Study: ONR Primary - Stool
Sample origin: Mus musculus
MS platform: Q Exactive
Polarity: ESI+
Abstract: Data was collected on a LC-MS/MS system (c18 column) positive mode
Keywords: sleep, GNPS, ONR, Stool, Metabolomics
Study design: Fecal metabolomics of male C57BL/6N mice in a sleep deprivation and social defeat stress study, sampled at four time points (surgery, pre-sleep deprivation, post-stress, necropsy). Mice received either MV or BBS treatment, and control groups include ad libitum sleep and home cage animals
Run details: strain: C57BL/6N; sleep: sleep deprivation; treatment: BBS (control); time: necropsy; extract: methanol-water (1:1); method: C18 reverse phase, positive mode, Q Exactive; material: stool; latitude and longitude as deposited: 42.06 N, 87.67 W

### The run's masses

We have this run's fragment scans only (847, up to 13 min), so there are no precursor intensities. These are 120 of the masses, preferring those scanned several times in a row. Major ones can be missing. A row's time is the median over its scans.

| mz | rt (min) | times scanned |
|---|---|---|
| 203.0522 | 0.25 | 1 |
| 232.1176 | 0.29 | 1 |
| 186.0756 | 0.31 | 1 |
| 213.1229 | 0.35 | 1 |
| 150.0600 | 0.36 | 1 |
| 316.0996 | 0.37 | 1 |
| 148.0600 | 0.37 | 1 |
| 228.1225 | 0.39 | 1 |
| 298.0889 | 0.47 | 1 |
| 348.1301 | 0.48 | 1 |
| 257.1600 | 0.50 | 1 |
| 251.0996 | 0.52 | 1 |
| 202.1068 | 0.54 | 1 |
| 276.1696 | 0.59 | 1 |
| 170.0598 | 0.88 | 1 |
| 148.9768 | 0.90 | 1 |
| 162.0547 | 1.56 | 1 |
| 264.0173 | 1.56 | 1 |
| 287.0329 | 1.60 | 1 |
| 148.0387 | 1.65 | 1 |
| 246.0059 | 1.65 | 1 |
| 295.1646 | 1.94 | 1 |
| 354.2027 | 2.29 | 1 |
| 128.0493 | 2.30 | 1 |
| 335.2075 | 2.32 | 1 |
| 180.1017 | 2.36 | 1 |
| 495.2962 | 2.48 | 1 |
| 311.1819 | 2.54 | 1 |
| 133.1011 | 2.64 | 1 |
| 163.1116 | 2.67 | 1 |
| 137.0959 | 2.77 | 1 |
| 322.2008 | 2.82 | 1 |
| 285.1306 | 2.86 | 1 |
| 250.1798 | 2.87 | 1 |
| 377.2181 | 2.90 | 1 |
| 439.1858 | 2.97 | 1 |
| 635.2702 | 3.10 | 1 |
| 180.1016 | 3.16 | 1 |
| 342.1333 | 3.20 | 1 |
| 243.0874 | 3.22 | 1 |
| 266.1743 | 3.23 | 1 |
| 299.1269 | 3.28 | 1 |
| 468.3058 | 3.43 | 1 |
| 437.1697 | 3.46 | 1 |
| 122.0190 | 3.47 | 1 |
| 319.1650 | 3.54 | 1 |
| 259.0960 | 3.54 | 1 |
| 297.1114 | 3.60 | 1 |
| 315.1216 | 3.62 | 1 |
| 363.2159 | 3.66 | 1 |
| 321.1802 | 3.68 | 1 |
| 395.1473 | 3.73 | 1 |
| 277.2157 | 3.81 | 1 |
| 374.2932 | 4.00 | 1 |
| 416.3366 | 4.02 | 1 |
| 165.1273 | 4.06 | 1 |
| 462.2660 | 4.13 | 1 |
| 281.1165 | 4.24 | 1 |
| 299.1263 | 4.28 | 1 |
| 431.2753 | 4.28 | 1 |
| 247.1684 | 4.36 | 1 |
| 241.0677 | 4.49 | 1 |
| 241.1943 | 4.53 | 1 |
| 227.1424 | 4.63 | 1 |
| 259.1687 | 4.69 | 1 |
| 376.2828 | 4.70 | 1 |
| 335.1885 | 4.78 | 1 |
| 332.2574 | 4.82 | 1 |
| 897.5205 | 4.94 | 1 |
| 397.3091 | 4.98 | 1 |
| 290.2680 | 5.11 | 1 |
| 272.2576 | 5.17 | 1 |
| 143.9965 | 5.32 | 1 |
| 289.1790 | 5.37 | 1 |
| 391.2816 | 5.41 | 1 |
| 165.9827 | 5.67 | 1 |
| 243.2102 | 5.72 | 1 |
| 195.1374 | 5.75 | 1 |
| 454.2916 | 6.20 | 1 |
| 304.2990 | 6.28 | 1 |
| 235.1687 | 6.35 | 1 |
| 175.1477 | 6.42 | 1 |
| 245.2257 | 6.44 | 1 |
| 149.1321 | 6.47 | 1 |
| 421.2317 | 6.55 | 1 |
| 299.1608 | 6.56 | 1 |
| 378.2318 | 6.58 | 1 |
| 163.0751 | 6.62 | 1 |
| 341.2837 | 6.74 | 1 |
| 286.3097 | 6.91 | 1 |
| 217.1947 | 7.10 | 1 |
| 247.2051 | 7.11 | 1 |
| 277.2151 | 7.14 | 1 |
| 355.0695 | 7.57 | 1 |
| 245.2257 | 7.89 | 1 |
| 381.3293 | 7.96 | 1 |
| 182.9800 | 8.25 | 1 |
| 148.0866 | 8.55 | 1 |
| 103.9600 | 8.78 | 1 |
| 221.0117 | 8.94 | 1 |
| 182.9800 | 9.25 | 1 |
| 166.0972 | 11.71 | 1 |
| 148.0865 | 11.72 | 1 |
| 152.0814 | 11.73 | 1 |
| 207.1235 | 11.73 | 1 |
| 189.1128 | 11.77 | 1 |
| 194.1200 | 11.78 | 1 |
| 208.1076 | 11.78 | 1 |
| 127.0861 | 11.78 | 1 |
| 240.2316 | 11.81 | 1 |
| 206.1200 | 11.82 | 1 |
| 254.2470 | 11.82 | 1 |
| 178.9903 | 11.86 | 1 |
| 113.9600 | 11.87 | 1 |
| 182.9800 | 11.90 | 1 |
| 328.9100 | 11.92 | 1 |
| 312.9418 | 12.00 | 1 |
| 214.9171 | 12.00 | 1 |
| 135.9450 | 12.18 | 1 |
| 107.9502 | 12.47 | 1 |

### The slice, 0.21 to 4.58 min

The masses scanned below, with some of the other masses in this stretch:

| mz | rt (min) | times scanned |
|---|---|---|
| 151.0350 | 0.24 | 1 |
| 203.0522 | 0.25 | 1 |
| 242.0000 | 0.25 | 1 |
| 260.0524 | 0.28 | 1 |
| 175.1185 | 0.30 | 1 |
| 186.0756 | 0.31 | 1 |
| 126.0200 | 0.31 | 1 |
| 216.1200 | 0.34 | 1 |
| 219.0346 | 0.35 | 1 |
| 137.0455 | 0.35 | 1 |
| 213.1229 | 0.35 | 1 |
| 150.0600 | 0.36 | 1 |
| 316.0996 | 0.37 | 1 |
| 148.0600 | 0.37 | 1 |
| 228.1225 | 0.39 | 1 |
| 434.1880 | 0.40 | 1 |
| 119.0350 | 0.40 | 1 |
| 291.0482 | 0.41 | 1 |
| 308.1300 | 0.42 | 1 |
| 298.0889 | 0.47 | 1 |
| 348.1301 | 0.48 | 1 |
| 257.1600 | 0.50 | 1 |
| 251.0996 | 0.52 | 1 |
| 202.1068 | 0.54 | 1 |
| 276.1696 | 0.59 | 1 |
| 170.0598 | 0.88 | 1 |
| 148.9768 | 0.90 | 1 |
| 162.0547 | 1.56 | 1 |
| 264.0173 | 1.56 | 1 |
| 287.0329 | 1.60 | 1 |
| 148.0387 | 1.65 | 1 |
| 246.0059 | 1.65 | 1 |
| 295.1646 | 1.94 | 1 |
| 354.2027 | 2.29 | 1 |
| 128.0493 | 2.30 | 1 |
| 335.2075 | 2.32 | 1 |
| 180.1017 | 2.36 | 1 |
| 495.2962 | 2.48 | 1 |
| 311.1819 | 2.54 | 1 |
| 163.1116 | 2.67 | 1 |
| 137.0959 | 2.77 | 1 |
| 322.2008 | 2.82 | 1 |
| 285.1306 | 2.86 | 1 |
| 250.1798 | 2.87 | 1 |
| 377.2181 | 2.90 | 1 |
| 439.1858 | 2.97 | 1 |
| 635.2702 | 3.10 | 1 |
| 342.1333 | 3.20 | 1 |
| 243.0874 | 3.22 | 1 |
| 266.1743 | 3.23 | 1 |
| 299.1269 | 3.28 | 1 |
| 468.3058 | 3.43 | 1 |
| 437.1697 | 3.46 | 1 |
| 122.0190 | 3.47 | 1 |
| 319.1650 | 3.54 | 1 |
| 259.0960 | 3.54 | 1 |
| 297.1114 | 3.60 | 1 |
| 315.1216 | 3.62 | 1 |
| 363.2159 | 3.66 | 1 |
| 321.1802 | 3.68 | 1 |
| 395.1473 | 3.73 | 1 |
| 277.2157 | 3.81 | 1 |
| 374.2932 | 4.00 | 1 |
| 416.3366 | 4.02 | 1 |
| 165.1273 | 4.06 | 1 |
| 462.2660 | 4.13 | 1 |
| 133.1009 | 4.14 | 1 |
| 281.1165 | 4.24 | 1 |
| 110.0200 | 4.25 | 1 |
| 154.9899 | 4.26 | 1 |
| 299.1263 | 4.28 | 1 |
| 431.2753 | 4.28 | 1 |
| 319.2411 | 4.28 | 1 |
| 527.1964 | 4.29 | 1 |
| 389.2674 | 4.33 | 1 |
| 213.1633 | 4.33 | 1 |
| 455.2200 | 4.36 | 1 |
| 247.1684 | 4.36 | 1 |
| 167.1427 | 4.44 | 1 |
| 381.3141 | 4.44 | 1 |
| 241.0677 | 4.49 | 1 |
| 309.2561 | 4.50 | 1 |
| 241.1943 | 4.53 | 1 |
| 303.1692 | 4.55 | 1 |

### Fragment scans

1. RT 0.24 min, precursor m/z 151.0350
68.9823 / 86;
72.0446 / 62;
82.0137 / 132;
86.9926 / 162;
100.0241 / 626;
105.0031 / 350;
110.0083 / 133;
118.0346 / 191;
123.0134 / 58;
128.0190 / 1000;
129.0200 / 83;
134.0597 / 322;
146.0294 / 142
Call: Reads as magnesium adduct ion (MgC5H7N2O2+).

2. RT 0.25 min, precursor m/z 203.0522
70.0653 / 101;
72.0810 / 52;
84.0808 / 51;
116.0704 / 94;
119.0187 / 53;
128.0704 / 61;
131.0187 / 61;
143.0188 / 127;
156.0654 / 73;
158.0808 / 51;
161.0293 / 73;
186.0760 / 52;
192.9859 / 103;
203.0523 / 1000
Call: Unassigned.

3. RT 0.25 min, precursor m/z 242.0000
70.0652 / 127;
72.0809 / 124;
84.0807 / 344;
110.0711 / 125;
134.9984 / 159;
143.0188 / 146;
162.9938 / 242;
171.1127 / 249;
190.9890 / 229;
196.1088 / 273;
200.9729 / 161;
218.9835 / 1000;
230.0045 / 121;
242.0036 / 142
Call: Likely inorganic or metal-containing ion. A better scan would help confirm this.

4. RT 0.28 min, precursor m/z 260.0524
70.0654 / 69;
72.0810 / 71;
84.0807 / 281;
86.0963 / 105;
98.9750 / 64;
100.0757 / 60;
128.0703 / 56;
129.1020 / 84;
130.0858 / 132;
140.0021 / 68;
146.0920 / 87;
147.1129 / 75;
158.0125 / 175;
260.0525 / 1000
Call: Tentative composition C8H15KNO6+. This ion alone may not settle the call.

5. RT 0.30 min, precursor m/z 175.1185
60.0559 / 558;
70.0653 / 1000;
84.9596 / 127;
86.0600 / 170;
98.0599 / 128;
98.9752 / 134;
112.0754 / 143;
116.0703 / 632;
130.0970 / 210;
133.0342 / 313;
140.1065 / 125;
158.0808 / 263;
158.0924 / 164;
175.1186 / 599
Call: Precursor loses NH3 to 158.0924, CH3NO to 130.0970. Assigned ions: 116.0703 C5H10NO2+, 70.0653 C4H8N+. Likely Arginine, NC(N)=NCCCC(N)C(=O)O (C6H14N4O2, [M+H]+). Likely class: Carboxylic acids and derivatives.
Candidates for C6H14N4O2 [M+H]+, with the chance of each: Arginine, NC(N)=NCCCC(N)C(=O)O (0.78); not listed (0.22)

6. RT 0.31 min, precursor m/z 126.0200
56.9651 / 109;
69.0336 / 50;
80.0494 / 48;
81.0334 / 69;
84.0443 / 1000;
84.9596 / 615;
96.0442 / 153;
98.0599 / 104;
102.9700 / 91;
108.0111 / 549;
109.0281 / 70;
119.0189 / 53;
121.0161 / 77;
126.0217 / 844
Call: Ion C2H8NO3S+, likely [M+H]+ of C2H7NO3S; structure open.

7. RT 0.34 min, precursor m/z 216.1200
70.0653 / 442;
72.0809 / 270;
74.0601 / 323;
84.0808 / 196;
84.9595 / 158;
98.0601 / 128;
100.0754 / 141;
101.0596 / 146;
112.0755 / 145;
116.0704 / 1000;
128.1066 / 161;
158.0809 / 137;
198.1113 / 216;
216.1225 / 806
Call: Ion C10H18NO4+, likely [M+H]+ of C10H17NO4; structure open.

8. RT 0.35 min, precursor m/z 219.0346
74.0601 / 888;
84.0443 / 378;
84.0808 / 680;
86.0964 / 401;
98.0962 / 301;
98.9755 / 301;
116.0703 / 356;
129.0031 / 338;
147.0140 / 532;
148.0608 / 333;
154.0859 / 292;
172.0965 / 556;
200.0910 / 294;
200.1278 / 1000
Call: Unassigned.

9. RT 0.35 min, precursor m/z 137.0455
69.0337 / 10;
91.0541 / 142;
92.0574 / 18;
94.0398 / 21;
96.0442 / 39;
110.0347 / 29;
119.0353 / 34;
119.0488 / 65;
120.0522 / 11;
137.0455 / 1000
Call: Precursor loses H2O to 119.0353, HCN to 110.0347, HNCO to 94.0398. Peaks explained: 119.0353 C5H3N4+, 110.0347 C4H4N3O+, 94.0398 C4H4N3+. The ion is C5H5N4O+.

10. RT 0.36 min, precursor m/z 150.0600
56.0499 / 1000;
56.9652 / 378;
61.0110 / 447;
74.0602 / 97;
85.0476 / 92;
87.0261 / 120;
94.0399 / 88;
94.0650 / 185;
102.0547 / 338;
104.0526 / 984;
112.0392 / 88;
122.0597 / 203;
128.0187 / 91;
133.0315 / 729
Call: By mass alone: 102.0547 C4H8NO2+, 74.0602 C3H8NO+, 56.0499 C3H6N+.

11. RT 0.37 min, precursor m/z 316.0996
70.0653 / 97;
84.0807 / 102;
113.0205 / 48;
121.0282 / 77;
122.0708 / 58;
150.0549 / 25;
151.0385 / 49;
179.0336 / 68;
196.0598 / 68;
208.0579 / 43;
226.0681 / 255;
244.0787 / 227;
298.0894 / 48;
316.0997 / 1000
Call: Precursor loses H2O to 298.0894, C8H13NO5 to 113.0205. Tentatively N-Acetylmuramic Acid, CC(=O)NC1C(O)OC(CO)C(O)C1OC(C)C(=O)O (C11H19NO8, [M+Na]+). Likely class: Organooxygen compounds.
Candidates for C11H19NO8 [M+Na]+, with the chance of each: N-Acetylmuramic Acid, CC(=O)NC1C(O)OC(CO)C(O)C1OC(C)C(=O)O (0.79); not listed (0.21)

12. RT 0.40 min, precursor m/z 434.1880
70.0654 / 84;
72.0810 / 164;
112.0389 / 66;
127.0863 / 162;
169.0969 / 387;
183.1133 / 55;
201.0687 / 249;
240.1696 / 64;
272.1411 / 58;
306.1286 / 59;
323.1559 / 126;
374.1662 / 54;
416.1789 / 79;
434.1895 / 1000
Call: Precursor loses H2O to 416.1789, C2H4O2 to 374.1662. Ion C17H32N5O4S2+, likely [M+H]+ of C17H31N5O4S2; structure open. Likely class: Carboxylic acids and derivatives.

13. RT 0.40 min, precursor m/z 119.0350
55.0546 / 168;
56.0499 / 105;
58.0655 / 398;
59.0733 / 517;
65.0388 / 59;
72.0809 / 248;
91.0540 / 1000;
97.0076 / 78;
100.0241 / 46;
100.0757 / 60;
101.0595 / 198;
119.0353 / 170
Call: The ion is C5H3N4+. This ion alone may not settle the call.

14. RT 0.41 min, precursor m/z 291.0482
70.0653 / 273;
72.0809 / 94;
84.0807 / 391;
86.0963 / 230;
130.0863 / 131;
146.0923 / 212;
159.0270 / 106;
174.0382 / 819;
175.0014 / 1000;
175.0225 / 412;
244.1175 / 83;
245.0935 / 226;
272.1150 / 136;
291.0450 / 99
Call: Likely Deoxyinosine, O=c1[nH]cnc2c1ncn2C1CC(O)C(CO)O1 (C10H12N4O4, [M+K]+).
Candidates for C10H12N4O4 [M+K]+, with the chance of each: Deoxyinosine, O=c1[nH]cnc2c1ncn2C1CC(O)C(CO)O1 (0.73); not listed (0.27)

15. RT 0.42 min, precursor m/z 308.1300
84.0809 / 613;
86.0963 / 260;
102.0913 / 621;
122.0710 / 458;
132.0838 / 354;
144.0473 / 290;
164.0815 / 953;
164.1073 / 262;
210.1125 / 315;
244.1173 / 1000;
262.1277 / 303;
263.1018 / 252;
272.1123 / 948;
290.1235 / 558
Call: By mass alone: 164.1073 C10H14NO+, 102.0913 C5H12NO+, 86.0963 C5H12N+, 84.0809 C5H10N+.

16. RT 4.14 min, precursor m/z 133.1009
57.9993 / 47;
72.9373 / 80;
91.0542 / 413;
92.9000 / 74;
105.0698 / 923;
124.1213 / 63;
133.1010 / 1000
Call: Assigned ions: 105.0698 C8H9+, 91.0542 C7H7+. The ion is C10H13+.

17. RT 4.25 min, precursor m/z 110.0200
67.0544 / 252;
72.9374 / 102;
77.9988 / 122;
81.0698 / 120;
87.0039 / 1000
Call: No confident match or formula.

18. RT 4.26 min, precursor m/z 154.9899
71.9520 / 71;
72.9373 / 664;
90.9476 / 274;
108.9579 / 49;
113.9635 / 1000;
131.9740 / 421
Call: Likely inorganic or metal-containing ion.

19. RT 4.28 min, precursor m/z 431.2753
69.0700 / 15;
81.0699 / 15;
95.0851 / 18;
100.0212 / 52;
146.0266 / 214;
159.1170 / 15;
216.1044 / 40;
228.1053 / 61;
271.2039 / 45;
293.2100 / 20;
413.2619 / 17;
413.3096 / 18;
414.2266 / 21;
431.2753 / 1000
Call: Tentative composition C24H40NaO5+. A better scan would help confirm this.

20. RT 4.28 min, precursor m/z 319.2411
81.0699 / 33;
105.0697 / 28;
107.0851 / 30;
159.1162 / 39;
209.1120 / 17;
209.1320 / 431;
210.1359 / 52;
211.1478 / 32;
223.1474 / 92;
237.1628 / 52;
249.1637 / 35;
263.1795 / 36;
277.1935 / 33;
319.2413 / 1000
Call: Tentative composition C24H31+. A better scan would help confirm this.

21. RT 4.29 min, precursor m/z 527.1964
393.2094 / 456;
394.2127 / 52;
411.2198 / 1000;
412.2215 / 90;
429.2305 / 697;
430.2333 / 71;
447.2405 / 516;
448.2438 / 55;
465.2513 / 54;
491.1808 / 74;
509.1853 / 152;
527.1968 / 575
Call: Precursor loses H2O to 509.1853, SO3 to 447.2405.

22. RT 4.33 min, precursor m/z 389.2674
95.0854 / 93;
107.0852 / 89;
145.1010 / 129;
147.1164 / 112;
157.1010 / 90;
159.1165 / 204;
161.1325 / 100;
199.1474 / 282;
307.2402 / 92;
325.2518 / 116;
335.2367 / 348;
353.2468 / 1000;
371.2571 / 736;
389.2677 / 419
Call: Precursor loses H2O to 371.2571, 2 H2O to 353.2468, 3 H2O to 335.2367, CH2O2 + H2O to 325.2518. The ion is C24H37O4+. Likely class: Steroids and steroid derivatives. A better scan would help confirm this.

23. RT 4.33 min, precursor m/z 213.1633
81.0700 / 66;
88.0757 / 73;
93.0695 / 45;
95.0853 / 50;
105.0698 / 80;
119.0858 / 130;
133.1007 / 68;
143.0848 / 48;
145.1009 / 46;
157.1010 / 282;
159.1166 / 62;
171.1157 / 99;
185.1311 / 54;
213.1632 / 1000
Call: Precursor loses C2H4 to 185.1311, C3H6 to 171.1157, C4H8 to 157.1010, C5H8 to 145.1009. By mass alone: 157.1010 C12H13+, 133.1007 C10H13+, 119.0858 C9H11+, 105.0698 C8H9+, 81.0700 C6H9+.

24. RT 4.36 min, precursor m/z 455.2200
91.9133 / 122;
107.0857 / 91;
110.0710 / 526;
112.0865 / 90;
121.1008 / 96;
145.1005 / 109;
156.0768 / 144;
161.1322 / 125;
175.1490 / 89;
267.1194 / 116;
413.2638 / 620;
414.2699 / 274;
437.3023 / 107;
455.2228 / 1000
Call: By mass alone: 161.1322 C12H17+, 145.1005 C11H13+, 121.1008 C9H13+, 110.0710 C5H8N3+, 107.0857 C8H11+.

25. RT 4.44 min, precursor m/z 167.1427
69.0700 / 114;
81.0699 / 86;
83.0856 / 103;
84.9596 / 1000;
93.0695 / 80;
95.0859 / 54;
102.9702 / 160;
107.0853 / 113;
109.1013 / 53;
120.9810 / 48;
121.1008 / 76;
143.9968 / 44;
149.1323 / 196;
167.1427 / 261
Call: Precursor loses H2O to 149.1323. The ion is C11H19O+. Much of the strong signal is not assigned to this ion.

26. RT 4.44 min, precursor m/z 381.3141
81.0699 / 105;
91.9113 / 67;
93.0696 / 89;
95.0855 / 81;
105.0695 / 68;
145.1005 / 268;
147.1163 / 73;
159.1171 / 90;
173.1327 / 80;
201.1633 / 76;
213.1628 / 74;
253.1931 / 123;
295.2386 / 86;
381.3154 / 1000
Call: Tentative composition C27H41O+. Likely class: Steroids and steroid derivatives.

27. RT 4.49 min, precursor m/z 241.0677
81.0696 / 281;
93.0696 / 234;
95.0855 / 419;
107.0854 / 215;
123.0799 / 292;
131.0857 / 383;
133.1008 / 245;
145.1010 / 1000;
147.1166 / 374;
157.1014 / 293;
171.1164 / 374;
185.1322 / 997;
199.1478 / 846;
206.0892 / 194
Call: Tentative composition C9H14NaO6+. This spectrum alone may not be enough to confirm it.

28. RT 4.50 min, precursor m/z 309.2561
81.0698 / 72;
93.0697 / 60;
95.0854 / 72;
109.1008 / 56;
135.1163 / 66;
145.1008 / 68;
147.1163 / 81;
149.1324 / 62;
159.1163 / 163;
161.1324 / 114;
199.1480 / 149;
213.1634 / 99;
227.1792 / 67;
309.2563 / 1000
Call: Tentative composition C23H33+. This ion alone may not settle the call.

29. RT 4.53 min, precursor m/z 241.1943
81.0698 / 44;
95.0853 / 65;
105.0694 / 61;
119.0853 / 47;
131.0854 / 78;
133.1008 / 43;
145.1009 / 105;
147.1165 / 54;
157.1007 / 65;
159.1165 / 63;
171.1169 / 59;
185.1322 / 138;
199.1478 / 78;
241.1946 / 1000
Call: Precursor loses C3H6 to 199.1478, C4H8 to 185.1322. Ion C18H25+, likely [M+H-2H2O]+ of C18H28O2; structure open.
Candidates, with the chance of each: 19 norandrosterone, CC12CCC3C4CCC(O)CC4CCC3C1CCC2=O as [M+H-2H2O]+ (0.26); CC1=C2CCC3C4=C(CCC3C2CC1)CC(O)CC4 as [M+H-H2O]+ (0.08); CC12CCC3C4=C(CCCC4)CCC3C1CCC2=O as [M+H-H2O]+ (0.03); not listed (0.63)

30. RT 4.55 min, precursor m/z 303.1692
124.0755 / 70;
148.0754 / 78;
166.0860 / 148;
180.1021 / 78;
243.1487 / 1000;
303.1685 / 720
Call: Precursor loses C2H4O2 to 243.1487. Peaks explained: 243.1487 C15H19N2O+, 180.1021 C10H14NO2+, 166.0860 C9H12NO2+, 148.0754 C9H10NO+, 124.0755 C7H10NO+. [M+H]+ of C17H22N2O3; a weak lead is CCC1=C(C)C(=O)NC1=Cc1[nH]c(C)c(CCC(=O)O)c1C or something close to it. Likely class: Tetrapyrroles and derivatives.
Candidates for C17H22N2O3 [M+H]+, with the chance of each: CCC1=C(C)C(=O)NC1=Cc1[nH]c(C)c(CCC(=O)O)c1C (0.29); CCC1=C(CC)C(=Cc2[nH]cc(CCC(=O)O)c2C)NC1=O (0.05); CCC1=C(C)C(=O)NC1=Cc1cc(C)c(CCCC(=O)O)[nH]1 (0.04); not listed (0.62)

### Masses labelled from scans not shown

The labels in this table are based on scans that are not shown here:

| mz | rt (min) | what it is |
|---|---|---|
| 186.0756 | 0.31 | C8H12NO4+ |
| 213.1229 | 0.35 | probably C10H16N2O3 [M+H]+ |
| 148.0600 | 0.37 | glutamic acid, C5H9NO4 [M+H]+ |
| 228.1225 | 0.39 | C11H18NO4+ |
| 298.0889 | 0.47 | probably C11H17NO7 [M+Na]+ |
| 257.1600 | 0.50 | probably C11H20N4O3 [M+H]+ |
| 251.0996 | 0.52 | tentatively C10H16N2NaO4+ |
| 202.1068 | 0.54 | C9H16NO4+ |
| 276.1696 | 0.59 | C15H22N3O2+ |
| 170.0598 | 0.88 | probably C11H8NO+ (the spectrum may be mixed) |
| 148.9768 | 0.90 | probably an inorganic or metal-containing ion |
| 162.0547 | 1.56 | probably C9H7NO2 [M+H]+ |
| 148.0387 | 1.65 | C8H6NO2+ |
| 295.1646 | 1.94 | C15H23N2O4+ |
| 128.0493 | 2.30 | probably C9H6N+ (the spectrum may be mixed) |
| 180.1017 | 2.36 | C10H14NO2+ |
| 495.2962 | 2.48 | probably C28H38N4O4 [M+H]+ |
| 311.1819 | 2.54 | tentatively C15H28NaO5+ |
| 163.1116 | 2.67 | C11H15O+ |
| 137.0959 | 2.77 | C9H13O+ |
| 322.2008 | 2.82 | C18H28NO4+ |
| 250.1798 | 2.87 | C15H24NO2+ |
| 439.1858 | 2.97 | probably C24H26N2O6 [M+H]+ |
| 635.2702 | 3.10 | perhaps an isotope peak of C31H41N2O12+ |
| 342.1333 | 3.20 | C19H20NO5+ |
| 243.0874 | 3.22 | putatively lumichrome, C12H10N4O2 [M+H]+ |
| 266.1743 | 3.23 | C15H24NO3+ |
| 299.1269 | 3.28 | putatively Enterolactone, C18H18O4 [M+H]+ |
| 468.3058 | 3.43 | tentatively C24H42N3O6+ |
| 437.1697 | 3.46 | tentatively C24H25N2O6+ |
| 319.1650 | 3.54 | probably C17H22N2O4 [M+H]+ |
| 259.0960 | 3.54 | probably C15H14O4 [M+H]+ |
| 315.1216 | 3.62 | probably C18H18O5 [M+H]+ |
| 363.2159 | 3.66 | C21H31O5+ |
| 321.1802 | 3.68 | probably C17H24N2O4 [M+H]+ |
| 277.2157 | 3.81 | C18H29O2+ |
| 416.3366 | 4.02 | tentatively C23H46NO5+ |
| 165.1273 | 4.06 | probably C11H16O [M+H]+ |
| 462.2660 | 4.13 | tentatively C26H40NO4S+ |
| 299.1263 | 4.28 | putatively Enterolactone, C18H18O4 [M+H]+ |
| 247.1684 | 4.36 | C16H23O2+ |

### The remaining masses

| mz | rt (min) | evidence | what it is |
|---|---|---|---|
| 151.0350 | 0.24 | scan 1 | probably a magnesium adduct ion |
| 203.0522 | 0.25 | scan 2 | no label |
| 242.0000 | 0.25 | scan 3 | probably an inorganic or metal-containing ion |
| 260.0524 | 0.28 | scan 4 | tentatively C8H15KNO6+ |
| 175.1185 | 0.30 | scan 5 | likely Arginine, C6H14N4O2 [M+H]+ |
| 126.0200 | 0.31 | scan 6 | probably C2H7NO3S [M+H]+ |
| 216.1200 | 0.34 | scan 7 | probably C10H17NO4 [M+H]+ |
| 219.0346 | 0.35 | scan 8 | no label |
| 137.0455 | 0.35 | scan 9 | probably C5H5N4O+ |
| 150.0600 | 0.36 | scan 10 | no label |
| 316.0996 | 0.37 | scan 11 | tentatively N-Acetylmuramic Acid, C11H19NO8 [M+Na]+ |
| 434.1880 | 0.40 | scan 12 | probably C17H31N5O4S2 [M+H]+ |
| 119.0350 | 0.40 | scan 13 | probably C5H3N4+ |
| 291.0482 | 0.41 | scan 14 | likely Deoxyinosine, C10H12N4O4 [M+K]+ |
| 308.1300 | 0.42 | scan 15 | no label |
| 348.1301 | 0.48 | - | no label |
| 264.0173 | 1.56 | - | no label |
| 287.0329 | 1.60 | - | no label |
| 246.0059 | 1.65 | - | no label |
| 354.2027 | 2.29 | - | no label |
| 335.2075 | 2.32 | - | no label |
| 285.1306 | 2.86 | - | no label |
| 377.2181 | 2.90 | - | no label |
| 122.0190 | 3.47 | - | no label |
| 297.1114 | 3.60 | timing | probably [M+H-H2O]+ of the molecule that gives 315.1216 (C18H18O5) |
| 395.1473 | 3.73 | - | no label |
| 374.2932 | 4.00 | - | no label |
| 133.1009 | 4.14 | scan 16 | C10H13+ |
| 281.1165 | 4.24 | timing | probably [M+H-H2O]+ of the molecule that gives 299.1263 (putatively Enterolactone) |
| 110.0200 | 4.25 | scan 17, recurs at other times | no label (perhaps background, or a peak's tail) |
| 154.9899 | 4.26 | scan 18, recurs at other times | probably an inorganic or metal-containing ion (perhaps background, or a peak's tail) |
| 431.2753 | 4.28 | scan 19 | tentatively C24H40NaO5+ |
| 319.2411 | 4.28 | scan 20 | tentatively C24H31+ |
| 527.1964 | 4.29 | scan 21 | no label |
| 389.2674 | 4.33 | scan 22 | probably C24H37O4+ |
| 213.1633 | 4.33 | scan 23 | no label |
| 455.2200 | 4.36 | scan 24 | no label |
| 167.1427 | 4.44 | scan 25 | probably C11H19O+ (the spectrum may be mixed) |
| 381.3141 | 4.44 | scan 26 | tentatively C27H41O+ |
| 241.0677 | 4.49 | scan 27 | tentatively C9H14NaO6+ |
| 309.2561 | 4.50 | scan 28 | tentatively C23H33+ |
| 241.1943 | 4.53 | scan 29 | probably C18H28O2 [M+H-2H2O]+ |
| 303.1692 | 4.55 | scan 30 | tentatively CCC1=C(C)C(=O)NC1=Cc1[nH]c(C)c(CCC(=O)O)c1C or an isomer, C17H22N2O3 [M+H]+ |

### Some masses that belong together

- At 3.62 min, 2 masses probably come from one molecule, C18H18O5: 315.1216 [M+H]+ and 297.1114 [M+H-H2O]+.
- At 4.28 min, 2 masses probably come from one molecule, putatively Enterolactone (C18H18O4): 299.1263 [M+H]+ and 281.1165 [M+H-H2O]+.